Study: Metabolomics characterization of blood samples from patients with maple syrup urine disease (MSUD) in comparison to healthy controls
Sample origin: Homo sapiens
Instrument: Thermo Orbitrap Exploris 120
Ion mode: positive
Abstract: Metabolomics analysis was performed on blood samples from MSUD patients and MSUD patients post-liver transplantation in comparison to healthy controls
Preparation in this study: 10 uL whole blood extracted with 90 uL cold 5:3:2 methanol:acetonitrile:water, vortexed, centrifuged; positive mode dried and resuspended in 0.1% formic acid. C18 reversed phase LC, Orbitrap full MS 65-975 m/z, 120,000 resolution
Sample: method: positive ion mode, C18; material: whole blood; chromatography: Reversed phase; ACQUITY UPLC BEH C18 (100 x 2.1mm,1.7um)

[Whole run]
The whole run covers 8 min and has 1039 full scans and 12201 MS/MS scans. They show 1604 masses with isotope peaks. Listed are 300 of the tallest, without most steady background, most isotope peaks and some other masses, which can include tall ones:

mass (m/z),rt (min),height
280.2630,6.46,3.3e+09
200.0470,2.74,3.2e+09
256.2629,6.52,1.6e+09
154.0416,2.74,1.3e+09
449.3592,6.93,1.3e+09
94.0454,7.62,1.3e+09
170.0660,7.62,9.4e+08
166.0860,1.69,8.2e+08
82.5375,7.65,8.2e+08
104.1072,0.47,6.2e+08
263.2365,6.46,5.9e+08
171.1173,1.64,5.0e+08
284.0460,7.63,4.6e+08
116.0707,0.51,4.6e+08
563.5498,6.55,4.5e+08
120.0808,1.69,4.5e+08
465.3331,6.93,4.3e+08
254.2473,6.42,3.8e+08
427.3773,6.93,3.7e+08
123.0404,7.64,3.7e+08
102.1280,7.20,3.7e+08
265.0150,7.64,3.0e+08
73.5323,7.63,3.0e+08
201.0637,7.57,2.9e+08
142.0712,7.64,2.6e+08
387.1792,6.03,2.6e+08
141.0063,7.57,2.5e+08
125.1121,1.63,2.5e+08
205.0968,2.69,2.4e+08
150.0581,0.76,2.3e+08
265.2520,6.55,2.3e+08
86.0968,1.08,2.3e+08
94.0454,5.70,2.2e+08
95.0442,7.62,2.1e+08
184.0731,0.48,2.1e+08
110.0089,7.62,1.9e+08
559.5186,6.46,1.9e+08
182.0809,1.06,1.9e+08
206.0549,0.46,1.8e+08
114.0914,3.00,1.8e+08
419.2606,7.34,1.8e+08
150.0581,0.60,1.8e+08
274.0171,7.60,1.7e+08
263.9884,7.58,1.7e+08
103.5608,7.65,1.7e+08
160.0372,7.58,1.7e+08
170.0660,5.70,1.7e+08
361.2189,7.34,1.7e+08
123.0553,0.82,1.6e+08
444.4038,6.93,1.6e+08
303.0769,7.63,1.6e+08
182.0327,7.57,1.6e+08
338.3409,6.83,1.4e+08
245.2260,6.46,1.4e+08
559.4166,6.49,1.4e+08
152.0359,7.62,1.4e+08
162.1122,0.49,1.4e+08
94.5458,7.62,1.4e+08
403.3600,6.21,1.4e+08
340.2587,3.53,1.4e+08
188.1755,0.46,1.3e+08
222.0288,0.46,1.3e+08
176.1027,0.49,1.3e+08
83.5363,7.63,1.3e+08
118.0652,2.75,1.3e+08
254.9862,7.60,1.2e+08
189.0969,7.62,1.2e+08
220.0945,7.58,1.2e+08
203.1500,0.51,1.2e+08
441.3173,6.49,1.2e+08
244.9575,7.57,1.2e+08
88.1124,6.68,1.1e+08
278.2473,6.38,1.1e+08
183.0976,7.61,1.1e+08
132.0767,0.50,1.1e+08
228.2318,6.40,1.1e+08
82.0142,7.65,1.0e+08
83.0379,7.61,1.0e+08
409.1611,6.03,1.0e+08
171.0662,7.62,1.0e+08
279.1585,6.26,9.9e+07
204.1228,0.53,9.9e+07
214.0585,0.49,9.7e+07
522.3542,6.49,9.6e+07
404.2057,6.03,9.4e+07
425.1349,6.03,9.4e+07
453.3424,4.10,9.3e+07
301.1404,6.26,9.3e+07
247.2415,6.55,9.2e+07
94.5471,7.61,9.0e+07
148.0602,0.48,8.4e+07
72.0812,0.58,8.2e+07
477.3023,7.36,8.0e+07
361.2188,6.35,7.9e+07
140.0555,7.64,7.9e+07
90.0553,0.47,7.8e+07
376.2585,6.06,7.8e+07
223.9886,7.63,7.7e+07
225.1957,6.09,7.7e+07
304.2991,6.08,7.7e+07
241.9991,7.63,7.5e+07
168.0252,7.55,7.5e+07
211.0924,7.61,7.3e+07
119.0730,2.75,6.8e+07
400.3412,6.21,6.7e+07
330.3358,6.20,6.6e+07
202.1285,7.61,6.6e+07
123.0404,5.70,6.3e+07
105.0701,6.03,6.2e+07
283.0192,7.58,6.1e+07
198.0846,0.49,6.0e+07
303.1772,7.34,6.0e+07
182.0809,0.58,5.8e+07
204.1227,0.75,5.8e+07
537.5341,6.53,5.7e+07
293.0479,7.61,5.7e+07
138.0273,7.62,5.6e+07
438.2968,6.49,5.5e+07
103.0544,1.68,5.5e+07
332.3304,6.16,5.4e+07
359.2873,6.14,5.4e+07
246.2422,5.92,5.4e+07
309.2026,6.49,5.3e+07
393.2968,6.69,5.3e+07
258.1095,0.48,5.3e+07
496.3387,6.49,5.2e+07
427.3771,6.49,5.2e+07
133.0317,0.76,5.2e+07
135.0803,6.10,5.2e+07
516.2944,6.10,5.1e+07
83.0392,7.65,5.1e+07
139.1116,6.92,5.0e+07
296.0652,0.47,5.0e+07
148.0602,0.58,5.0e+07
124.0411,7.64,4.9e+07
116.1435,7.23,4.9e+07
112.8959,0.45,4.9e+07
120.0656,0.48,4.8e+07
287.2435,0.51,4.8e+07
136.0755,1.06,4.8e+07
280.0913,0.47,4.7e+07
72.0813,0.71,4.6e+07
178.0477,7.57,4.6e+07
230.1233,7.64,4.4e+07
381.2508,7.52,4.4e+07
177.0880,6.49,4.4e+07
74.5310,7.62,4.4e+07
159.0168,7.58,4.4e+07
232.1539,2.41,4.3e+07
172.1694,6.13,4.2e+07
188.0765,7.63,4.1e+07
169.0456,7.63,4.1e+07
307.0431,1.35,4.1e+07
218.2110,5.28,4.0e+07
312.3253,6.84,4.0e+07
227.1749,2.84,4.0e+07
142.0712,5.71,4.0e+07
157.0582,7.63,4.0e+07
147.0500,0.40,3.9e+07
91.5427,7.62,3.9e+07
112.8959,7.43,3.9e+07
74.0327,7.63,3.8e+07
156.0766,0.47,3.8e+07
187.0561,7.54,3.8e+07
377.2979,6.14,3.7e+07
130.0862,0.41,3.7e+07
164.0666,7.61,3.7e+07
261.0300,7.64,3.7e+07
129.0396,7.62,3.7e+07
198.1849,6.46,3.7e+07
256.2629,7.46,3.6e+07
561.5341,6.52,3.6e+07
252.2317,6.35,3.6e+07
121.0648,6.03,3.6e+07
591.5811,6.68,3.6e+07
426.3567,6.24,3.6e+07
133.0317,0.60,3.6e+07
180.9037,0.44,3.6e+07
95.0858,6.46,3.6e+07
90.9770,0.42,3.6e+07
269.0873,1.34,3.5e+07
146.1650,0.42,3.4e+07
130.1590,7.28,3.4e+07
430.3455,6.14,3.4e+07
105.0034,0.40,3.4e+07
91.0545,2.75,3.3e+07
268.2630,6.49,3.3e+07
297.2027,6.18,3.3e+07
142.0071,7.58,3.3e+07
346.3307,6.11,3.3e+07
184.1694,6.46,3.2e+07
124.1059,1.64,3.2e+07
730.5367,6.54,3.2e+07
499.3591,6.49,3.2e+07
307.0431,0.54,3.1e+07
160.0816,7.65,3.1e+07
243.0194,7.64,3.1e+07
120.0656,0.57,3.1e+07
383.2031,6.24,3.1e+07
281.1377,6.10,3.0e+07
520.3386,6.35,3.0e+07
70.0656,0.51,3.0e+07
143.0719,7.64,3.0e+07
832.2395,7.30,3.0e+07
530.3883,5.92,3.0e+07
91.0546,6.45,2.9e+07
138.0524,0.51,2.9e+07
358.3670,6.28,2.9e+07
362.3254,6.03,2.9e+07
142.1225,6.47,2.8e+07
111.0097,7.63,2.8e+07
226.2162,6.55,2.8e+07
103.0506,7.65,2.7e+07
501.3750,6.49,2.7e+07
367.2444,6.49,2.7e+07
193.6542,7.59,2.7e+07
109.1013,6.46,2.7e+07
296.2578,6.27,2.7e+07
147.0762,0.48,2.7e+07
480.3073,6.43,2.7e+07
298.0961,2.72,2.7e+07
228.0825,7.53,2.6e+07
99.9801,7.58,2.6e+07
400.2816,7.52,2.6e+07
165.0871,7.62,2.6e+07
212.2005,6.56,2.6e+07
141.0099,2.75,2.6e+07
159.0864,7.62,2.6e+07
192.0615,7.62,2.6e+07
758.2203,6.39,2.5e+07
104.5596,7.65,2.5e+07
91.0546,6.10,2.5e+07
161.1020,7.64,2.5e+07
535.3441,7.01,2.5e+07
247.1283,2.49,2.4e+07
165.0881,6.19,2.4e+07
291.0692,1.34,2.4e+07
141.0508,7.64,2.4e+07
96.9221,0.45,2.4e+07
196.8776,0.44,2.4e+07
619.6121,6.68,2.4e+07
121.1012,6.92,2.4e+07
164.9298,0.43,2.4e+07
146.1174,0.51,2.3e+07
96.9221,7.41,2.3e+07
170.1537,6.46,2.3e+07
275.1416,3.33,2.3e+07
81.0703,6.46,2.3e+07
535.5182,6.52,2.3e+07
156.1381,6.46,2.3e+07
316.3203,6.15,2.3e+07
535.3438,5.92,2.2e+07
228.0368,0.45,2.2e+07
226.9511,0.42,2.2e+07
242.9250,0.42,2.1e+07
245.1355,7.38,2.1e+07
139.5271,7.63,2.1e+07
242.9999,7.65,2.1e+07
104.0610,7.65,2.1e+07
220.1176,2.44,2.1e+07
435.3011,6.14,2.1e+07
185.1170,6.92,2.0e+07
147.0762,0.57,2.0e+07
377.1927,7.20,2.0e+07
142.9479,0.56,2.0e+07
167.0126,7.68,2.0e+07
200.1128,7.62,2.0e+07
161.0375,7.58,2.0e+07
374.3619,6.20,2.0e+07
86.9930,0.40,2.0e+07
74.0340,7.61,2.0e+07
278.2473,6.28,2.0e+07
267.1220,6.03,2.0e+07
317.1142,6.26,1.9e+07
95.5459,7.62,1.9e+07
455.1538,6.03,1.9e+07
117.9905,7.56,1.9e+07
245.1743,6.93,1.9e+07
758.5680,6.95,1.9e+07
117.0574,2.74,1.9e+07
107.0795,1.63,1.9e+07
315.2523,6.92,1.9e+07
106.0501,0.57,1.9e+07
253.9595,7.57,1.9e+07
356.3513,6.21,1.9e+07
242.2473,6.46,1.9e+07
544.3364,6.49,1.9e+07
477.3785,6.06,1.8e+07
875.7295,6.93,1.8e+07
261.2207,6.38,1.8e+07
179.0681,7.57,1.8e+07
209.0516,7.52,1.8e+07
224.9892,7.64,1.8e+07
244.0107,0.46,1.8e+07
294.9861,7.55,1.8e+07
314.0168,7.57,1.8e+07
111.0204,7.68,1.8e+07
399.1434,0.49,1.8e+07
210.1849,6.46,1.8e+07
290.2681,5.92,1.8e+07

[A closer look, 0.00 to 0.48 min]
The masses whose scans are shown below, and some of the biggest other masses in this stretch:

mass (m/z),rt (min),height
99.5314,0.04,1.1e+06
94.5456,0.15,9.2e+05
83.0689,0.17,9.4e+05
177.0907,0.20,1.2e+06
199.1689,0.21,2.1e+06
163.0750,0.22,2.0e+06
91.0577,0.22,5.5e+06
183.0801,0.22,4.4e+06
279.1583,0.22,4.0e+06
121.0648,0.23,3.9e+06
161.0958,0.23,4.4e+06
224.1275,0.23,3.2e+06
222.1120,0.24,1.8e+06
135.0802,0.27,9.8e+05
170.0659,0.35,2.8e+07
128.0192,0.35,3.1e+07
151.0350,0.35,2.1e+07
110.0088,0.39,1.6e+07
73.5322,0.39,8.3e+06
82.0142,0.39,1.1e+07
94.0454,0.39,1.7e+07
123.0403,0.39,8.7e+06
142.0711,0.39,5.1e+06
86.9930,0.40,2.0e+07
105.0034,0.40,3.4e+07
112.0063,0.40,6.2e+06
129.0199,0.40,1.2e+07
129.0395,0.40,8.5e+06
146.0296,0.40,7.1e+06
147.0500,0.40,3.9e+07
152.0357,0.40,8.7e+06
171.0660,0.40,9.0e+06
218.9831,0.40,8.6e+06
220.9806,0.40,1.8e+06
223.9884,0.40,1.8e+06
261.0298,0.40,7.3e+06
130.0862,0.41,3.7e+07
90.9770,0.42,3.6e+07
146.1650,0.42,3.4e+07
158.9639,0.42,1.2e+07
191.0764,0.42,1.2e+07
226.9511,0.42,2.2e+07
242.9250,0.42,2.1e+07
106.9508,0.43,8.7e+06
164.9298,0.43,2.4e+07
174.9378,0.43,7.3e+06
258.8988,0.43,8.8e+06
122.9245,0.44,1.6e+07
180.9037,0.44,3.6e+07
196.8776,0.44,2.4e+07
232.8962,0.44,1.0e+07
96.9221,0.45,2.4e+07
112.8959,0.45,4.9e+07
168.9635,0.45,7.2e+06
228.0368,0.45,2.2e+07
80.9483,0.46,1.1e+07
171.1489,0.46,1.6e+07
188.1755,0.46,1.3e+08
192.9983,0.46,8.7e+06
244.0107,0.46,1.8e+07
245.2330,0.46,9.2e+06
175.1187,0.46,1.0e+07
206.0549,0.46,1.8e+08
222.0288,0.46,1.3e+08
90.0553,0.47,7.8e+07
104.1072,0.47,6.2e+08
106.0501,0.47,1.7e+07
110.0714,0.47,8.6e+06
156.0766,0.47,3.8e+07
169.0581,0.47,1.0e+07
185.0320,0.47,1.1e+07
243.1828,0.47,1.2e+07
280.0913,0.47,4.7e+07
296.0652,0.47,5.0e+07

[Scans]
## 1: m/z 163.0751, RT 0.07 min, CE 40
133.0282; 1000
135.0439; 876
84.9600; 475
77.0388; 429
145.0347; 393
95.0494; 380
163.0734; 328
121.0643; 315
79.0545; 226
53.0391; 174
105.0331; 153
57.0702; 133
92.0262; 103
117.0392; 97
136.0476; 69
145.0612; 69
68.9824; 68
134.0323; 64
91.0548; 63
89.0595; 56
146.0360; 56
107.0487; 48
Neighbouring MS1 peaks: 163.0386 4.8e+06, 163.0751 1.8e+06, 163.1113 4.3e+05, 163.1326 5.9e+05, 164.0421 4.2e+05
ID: Composition C10H11O2+; not identified further. Estimated probability 0.99.
Candidates for C10H12O3 [M+H-H2O]+, with the chance of each:
Ethyl 4-methoxybenzoate, CCOC(=O)c1ccc(OC)cc1 (0.20)
none of these (0.80)
Fragment ions:
m/z 53.0391 C4H5+
m/z 77.0388 C6H5+ (C4H6O2 lost)
m/z 79.0545 C6H7+ (C4H4O2 lost)
m/z 91.0548 C7H7+ (C3H4O2 lost)
m/z 92.0262 C6H4O+•
m/z 95.0494 C6H7O+ (C4H4O lost)
m/z 105.0331 C7H5O+ (C3H6O lost)
m/z 107.0487 C7H7O+ (C3H4O lost)
m/z 121.0643 C8H9O+ (C2H2O lost)
m/z 133.0282 C8H5O2+ (C2H6 lost)
m/z 135.0439 C8H7O2+ (C2H4 lost)

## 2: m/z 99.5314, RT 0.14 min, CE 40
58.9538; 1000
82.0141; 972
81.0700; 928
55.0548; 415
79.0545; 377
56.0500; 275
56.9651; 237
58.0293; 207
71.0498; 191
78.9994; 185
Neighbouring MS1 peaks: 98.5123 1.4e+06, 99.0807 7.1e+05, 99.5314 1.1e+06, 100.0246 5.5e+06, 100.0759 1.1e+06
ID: No annotation. The spectrum may be mixed.

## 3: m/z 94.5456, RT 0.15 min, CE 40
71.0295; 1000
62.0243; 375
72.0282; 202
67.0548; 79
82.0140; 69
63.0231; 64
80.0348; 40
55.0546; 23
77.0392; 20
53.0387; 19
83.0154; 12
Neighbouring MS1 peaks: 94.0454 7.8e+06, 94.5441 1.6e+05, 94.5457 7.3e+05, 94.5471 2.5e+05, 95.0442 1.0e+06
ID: Unassigned. The spectrum may be mixed.

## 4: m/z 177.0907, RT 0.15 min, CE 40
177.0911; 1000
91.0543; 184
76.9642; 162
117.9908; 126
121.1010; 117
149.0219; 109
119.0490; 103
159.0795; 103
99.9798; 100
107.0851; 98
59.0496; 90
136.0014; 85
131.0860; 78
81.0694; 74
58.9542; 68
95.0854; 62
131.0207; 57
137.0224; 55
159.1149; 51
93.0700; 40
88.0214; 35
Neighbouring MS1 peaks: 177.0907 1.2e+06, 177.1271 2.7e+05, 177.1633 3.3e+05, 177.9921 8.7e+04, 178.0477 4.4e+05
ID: Composition C11H13O2+; not identified further. Estimated probability 0.97.
Candidates for C11H12O2 [M+H]+, with the chance of each:
Allyl phenylacetate, C=CCOC(=O)Cc1ccccc1 (0.21)
none of these (0.79)
Fragment ions:
m/z 59.0496 C3H7O+
m/z 81.0694 C6H9+ (C5H4O2 lost)
m/z 91.0543 C7H7+ (C4H6O2 lost)
m/z 93.0700 C7H9+ (C4H4O2 lost)
m/z 95.0854 C7H11+ (C4H2O2 lost)
m/z 107.0851 C8H11+ (C3H2O2 lost)
m/z 119.0490 C8H7O+ (C3H6O lost)
m/z 121.1010 C9H13+ (C2O2 lost)
m/z 131.0860 C10H11+ (CH2O2 lost)
m/z 159.0795 C11H11O+ (H2O lost)
m/z 177.0911 C11H13O2+ precursor

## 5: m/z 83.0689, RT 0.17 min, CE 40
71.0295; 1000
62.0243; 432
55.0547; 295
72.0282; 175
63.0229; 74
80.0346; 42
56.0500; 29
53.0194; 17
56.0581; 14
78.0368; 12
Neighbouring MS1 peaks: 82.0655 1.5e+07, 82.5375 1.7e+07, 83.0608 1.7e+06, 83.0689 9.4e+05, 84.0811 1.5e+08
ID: Unknown. The spectrum may be mixed.

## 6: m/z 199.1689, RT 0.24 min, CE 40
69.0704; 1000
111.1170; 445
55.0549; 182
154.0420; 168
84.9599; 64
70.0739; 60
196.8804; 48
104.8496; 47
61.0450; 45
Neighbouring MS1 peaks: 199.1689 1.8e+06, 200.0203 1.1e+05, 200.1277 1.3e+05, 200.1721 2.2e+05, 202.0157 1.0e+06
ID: Composition C12H23O2+; not identified further. Estimated probability 1.00.
Candidates for C12H24O3 [M+H-H2O]+, with the chance of each:
CC(C)C(=O)OCC(C)(C)C(O)C(C)C (0.16)
none of these (0.84)
Fragment ions:
m/z 55.0549 C4H7+
m/z 69.0704 C5H9+
m/z 111.1170 C8H15+ (C4H8O2 lost)

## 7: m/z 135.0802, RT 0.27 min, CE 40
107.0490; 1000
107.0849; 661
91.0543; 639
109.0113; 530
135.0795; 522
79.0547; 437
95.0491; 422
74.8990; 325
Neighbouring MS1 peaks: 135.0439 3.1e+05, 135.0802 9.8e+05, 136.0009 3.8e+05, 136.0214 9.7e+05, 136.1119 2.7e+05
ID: Composition C9H11O+; not identified further. Estimated probability 1.00.
Fragment ions:
m/z 79.0547 C6H7+ (C3H4O lost)
m/z 91.0543 C7H7+ (C2H4O lost)
m/z 95.0491 C6H7O+ (C3H4 lost)
m/z 107.0490 C7H7O+ (C2H4 lost)
m/z 107.0849 C8H11+ (CO lost)
m/z 135.0795 C9H11O+ precursor

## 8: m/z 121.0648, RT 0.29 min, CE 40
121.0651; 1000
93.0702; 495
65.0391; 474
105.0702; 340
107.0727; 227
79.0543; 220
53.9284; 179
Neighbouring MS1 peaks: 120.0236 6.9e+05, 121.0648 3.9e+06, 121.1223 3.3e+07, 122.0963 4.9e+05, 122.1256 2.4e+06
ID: Composition C8H9O+; not identified further. Estimated probability 0.98.
Fragment ions:
m/z 65.0391 C5H5+ (C3H4O lost)
m/z 79.0543 C6H7+ (C2H2O lost)
m/z 93.0702 C7H9+ (CO lost)
m/z 121.0651 C8H9O+ precursor

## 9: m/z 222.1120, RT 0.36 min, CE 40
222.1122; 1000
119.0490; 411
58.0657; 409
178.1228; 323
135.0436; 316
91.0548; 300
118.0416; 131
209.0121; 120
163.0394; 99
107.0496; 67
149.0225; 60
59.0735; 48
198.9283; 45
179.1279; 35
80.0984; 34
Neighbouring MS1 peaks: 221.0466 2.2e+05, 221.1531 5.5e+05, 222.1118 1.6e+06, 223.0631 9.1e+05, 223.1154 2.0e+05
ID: Composition C12H16NO3+; not identified further. Estimated probability 1.00.
Candidates for C12H16NO3 [M]+, with the chance of each:
C[N+](C)(C)CC(=O)c1ccc(C(=O)O)cc1 (in silico) (0.14)
C[N+](C)(C)C(C(=O)O)C(=O)c1ccccc1 (in silico) (0.03)
none of these (0.83)
Fragment ions:
m/z 58.0657 C3H8N+
m/z 91.0548 C7H7+
m/z 107.0496 C7H7O+
m/z 118.0416 C8H6O+•
m/z 119.0490 C8H7O+
m/z 135.0436 C8H7O2+ (C4H9NO lost)
m/z 149.0225 C8H5O3+ (C4H11N lost)
m/z 163.0394 C9H7O3+ (C3H9N lost)
m/z 178.1228 C11H16NO+ (CO2 lost)
m/z 222.1122 C12H16NO3+ precursor

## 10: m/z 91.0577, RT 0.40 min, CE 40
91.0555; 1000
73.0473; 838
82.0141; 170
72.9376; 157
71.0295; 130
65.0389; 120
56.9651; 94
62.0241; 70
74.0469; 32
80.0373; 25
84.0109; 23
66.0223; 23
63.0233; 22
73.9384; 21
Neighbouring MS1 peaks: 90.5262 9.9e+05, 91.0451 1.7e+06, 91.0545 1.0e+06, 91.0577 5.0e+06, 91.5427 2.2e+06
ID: Likely siloxane background ion. A better scan would help confirm this. Estimated probability 0.93. The spectrum may be mixed.

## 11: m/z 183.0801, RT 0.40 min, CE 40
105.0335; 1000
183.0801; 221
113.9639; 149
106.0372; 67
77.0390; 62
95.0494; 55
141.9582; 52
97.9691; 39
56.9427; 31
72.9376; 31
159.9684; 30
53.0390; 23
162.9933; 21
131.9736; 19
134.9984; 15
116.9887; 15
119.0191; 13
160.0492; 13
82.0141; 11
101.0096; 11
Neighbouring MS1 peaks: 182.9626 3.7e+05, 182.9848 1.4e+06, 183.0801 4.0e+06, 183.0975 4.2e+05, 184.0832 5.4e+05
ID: [M+H]+ of C13H10O; a weak lead is Benzophenone, O=C(c1ccccc1)c1ccccc1 or something close to it. Estimated probability 0.68. Likely class: Benzene and substituted derivatives.
Candidates for C13H10O [M+H]+, with the chance of each:
Benzophenone, O=C(c1ccccc1)c1ccccc1 (0.48)
none of these (0.52)
Fragment ions:
m/z 77.0390 C6H5+
m/z 95.0494 C6H7O+ (C7H4 lost)
m/z 105.0335 C7H5O+ (C6H6 lost)
m/z 183.0801 C13H11O+ precursor

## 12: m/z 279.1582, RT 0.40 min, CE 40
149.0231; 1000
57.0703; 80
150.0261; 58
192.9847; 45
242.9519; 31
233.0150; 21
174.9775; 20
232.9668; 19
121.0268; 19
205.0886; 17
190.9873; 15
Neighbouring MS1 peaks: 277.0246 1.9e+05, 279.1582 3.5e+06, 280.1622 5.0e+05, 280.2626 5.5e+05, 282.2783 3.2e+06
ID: [M+H]+ of C16H22O4; a weak lead is Dibutyl phthalate, CCCCOC(=O)c1ccccc1C(=O)OCCCC or something close to it. Estimated probability 0.64. Likely class: Benzene and substituted derivatives. A better scan would help confirm this.
Fragment ions:
m/z 57.0703 C4H9+
m/z 149.0231 C8H5O3+

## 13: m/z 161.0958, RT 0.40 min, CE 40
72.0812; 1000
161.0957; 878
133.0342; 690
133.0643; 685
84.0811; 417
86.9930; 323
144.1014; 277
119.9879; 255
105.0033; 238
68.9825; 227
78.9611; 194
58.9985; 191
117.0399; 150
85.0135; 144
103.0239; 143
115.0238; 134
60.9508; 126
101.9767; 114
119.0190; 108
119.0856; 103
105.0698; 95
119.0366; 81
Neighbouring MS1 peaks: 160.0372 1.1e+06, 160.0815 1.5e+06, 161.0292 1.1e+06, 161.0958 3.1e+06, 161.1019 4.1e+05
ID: Mass differences fit C2H4 to 133.0643. Small ions: 119.0856 C9H11+, 105.0698 C8H9+, 84.0811 C5H10N+. Possible markers: 84.0811 (lysine or pipecolate immonium). The spectrum may be mixed.

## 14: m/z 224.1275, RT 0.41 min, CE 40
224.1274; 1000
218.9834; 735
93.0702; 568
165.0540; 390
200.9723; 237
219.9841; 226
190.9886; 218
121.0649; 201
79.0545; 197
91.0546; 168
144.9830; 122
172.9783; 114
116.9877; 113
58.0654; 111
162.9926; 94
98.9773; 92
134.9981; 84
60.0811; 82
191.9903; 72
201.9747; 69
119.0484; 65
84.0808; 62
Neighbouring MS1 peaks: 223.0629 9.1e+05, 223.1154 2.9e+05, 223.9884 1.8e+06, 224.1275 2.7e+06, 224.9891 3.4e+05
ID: Tentative composition C12H18NO3+.

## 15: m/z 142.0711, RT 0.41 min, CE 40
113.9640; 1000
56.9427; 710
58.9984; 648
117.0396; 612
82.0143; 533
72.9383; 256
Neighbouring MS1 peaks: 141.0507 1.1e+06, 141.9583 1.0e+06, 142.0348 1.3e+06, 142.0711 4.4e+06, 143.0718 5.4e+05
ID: Likely inorganic or metal-containing ion. A better scan would help confirm this. Estimated probability 0.78.

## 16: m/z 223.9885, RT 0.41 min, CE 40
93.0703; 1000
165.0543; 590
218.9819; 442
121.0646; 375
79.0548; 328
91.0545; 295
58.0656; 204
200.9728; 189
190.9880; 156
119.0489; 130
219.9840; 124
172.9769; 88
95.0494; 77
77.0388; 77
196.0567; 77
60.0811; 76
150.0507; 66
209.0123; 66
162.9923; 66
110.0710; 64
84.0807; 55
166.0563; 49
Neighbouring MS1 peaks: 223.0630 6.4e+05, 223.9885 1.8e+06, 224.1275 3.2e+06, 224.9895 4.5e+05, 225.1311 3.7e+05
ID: Unknown. The spectrum may be mixed.

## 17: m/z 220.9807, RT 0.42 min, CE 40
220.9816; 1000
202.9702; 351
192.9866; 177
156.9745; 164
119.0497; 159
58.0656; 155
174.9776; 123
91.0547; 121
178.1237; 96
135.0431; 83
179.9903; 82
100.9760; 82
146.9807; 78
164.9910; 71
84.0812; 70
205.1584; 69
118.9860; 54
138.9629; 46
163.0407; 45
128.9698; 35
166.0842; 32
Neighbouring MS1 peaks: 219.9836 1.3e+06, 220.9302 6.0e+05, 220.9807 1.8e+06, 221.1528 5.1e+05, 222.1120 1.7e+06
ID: Mass differences fit H2O to 202.9702, CO to 192.9866, C2H2O3 to 146.9807.

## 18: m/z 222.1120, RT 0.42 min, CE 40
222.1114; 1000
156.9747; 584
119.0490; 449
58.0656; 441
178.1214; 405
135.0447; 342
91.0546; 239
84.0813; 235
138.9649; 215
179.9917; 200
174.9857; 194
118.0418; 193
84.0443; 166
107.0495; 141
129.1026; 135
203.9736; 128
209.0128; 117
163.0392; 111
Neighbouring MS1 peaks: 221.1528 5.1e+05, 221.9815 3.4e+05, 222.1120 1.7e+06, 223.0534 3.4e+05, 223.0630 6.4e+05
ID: Composition C12H16NO3+; not identified further. Estimated probability 0.93.
Fragment ions:
m/z 58.0656 C3H8N+
m/z 84.0443 C4H6NO+
m/z 84.0813 C5H10N+
m/z 91.0546 C7H7+
m/z 107.0495 C7H7O+
m/z 118.0418 C8H6O+•
m/z 119.0490 C8H7O+
m/z 135.0447 C8H7O2+ (C4H9NO lost)
m/z 163.0392 C9H7O3+ (C3H9N lost)
m/z 222.1114 C12H16NO3+ precursor

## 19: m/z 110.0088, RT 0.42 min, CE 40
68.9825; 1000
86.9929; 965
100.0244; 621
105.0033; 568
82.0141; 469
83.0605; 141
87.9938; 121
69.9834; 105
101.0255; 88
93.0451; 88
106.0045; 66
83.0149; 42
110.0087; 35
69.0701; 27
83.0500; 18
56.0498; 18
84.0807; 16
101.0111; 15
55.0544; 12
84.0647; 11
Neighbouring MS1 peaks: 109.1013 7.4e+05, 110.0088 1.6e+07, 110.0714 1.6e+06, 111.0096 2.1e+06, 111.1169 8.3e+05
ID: Reads as magnesium adduct ion (MgC3H4NO2+). Estimated probability 0.80.

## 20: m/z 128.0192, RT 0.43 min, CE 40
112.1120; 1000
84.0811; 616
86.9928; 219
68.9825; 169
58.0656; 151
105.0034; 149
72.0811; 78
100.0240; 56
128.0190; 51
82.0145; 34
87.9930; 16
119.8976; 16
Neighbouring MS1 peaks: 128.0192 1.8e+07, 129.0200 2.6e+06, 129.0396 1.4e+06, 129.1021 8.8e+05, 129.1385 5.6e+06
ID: No confident match or formula.

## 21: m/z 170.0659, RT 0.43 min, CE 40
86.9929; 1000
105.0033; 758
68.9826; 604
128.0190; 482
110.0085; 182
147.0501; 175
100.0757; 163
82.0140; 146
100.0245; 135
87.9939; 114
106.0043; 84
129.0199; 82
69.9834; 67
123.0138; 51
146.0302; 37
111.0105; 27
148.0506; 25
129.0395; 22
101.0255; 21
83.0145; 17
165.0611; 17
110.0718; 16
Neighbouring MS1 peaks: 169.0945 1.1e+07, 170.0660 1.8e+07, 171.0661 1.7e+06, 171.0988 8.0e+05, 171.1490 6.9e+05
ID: Reads as magnesium adduct ion (MgC6H12NO3+). Estimated probability 0.86.

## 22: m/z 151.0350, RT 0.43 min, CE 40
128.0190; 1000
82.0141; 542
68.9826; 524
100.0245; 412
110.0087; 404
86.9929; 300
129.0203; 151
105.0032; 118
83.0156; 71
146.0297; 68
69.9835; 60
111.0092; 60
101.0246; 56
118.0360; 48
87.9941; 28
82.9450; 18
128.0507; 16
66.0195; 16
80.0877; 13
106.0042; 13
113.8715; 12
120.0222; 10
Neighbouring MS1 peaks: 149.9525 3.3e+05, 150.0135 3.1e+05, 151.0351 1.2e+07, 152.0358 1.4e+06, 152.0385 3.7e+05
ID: Reads as magnesium adduct ion (MgC5H7N2O2+). Estimated probability 0.79.

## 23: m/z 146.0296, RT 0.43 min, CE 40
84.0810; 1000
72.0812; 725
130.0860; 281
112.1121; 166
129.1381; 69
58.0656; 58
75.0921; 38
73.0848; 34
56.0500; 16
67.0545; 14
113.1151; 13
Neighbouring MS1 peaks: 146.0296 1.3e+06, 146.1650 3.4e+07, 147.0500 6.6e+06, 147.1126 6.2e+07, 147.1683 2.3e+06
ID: Unknown. The spectrum may be mixed.

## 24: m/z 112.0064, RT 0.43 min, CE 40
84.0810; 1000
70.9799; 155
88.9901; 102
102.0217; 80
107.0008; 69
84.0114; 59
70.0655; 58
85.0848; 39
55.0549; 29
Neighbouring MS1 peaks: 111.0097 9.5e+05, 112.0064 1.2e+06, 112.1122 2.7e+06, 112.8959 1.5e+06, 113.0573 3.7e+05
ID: Unassigned. The spectrum may be mixed.

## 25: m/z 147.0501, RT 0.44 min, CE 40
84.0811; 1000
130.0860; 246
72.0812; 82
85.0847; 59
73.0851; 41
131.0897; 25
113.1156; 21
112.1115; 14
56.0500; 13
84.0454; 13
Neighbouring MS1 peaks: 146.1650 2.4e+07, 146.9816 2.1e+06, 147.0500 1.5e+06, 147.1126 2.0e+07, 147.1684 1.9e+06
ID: No confident match or formula. The spectrum may be mixed.

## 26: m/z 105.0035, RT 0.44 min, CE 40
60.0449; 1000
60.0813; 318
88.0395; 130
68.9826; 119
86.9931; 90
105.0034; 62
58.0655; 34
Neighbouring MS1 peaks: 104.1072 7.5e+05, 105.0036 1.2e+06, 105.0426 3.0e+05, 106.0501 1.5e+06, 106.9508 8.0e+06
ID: Mass differences fit 2 H2O to 68.9826.

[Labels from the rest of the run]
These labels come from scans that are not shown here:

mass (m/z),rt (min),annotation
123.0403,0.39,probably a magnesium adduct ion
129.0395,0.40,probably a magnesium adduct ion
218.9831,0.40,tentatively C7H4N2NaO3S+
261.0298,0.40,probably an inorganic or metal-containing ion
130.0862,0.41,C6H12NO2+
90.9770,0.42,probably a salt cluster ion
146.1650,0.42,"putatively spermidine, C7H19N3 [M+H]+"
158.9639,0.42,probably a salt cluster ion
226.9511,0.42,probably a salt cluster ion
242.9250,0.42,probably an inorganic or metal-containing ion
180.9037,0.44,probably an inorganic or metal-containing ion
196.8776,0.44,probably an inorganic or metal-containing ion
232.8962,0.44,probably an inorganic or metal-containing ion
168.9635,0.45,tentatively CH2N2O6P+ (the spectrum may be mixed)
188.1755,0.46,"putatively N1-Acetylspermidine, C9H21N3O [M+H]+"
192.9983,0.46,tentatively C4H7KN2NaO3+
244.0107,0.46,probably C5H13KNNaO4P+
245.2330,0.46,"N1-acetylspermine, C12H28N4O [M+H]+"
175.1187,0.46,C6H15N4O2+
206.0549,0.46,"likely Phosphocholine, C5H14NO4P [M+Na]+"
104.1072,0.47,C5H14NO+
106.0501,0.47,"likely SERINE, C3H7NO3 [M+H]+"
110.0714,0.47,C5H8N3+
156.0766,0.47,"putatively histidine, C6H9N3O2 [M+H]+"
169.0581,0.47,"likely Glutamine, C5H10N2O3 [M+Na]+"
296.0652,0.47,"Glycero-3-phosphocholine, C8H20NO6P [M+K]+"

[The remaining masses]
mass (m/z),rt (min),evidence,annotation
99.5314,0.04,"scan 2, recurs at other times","unassigned (perhaps background, or a peak's tail)"
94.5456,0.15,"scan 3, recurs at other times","unassigned (perhaps background, or a peak's tail)"
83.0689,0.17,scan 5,unassigned
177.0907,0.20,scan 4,C11H13O2+
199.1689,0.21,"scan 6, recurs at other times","C12H23O2+ (perhaps background, or a peak's tail)"
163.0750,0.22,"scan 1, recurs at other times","C10H11O2+ (perhaps background, or a peak's tail)"
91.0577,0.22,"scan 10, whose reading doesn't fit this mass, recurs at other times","unassigned (perhaps background, or a peak's tail)"
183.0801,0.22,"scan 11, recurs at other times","tentatively Benzophenone or an isomer, C13H10O [M+H]+, usually a lab contaminant (perhaps background, or a peak's tail)"
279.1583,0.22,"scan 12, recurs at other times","tentatively Dibutyl phthalate or an isomer, C16H22O4 [M+H]+, usually a lab contaminant (perhaps background, or a peak's tail)"
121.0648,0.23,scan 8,C8H9O+
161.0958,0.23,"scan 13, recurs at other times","unassigned (perhaps background, or a peak's tail)"
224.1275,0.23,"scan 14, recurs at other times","tentatively C12H18NO3+ (perhaps background, or a peak's tail)"
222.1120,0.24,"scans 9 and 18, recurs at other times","C12H16NO3+ (perhaps background, or a peak's tail)"
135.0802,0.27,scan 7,C9H11O+
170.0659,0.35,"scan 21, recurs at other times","probably a magnesium adduct ion (perhaps background, or a peak's tail)"
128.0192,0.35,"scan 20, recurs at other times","unassigned (perhaps background, or a peak's tail)"
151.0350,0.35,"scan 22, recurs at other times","probably a magnesium adduct ion (perhaps background, or a peak's tail)"
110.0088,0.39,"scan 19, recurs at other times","probably a magnesium adduct ion (perhaps background, or a peak's tail)"
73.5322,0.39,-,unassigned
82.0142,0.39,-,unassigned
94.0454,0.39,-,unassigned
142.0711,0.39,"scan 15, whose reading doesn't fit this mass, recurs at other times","unassigned (perhaps background, or a peak's tail)"
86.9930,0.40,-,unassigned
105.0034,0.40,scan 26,unassigned
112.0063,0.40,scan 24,unassigned
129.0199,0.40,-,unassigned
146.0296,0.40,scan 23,unassigned
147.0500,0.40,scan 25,unassigned
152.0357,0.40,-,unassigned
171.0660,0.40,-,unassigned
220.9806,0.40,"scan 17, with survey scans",probably an isotope peak of 218.9831
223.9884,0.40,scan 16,unassigned
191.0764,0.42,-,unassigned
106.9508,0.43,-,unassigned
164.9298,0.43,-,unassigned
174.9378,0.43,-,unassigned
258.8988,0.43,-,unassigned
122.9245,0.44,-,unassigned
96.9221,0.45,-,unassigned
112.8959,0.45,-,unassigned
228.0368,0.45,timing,probably [M+2Na-H]+ of the molecule that gives 206.0549 (likely Phosphocholine)
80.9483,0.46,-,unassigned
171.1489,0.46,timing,probably [M+H-NH3]+ of the molecule that gives 188.1755 (putatively N1-Acetylspermidine)
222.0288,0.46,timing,probably [M+K]+ of the molecule that gives 206.0549 (likely Phosphocholine)
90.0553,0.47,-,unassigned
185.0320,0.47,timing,probably [M+K]+ of the molecule that gives 169.0581 (likely Glutamine)
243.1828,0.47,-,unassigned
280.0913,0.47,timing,probably [M+Na]+ of the molecule that gives 296.0652 (Glycero-3-phosphocholine)

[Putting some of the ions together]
- At 0.46 min, 2 masses probably come from one molecule, putatively N1-Acetylspermidine (C9H21N3O): 188.1755 [M+H]+ and 171.1489 [M+H-NH3]+.
- At 0.46 min, 3 masses probably come from one molecule, likely Phosphocholine (C5H14NO4P): 206.0549 [M+Na]+, 222.0288 [M+K]+ and 228.0368 [M+2Na-H]+.
- At 0.47 min, 2 masses probably come from one molecule, Glycero-3-phosphocholine (C8H20NO6P): 296.0652 [M+K]+ and 280.0913 [M+Na]+.
- At 0.47 min, 2 masses probably come from one molecule, likely Glutamine (C5H10N2O3): 169.0581 [M+Na]+ and 185.0320 [M+K]+.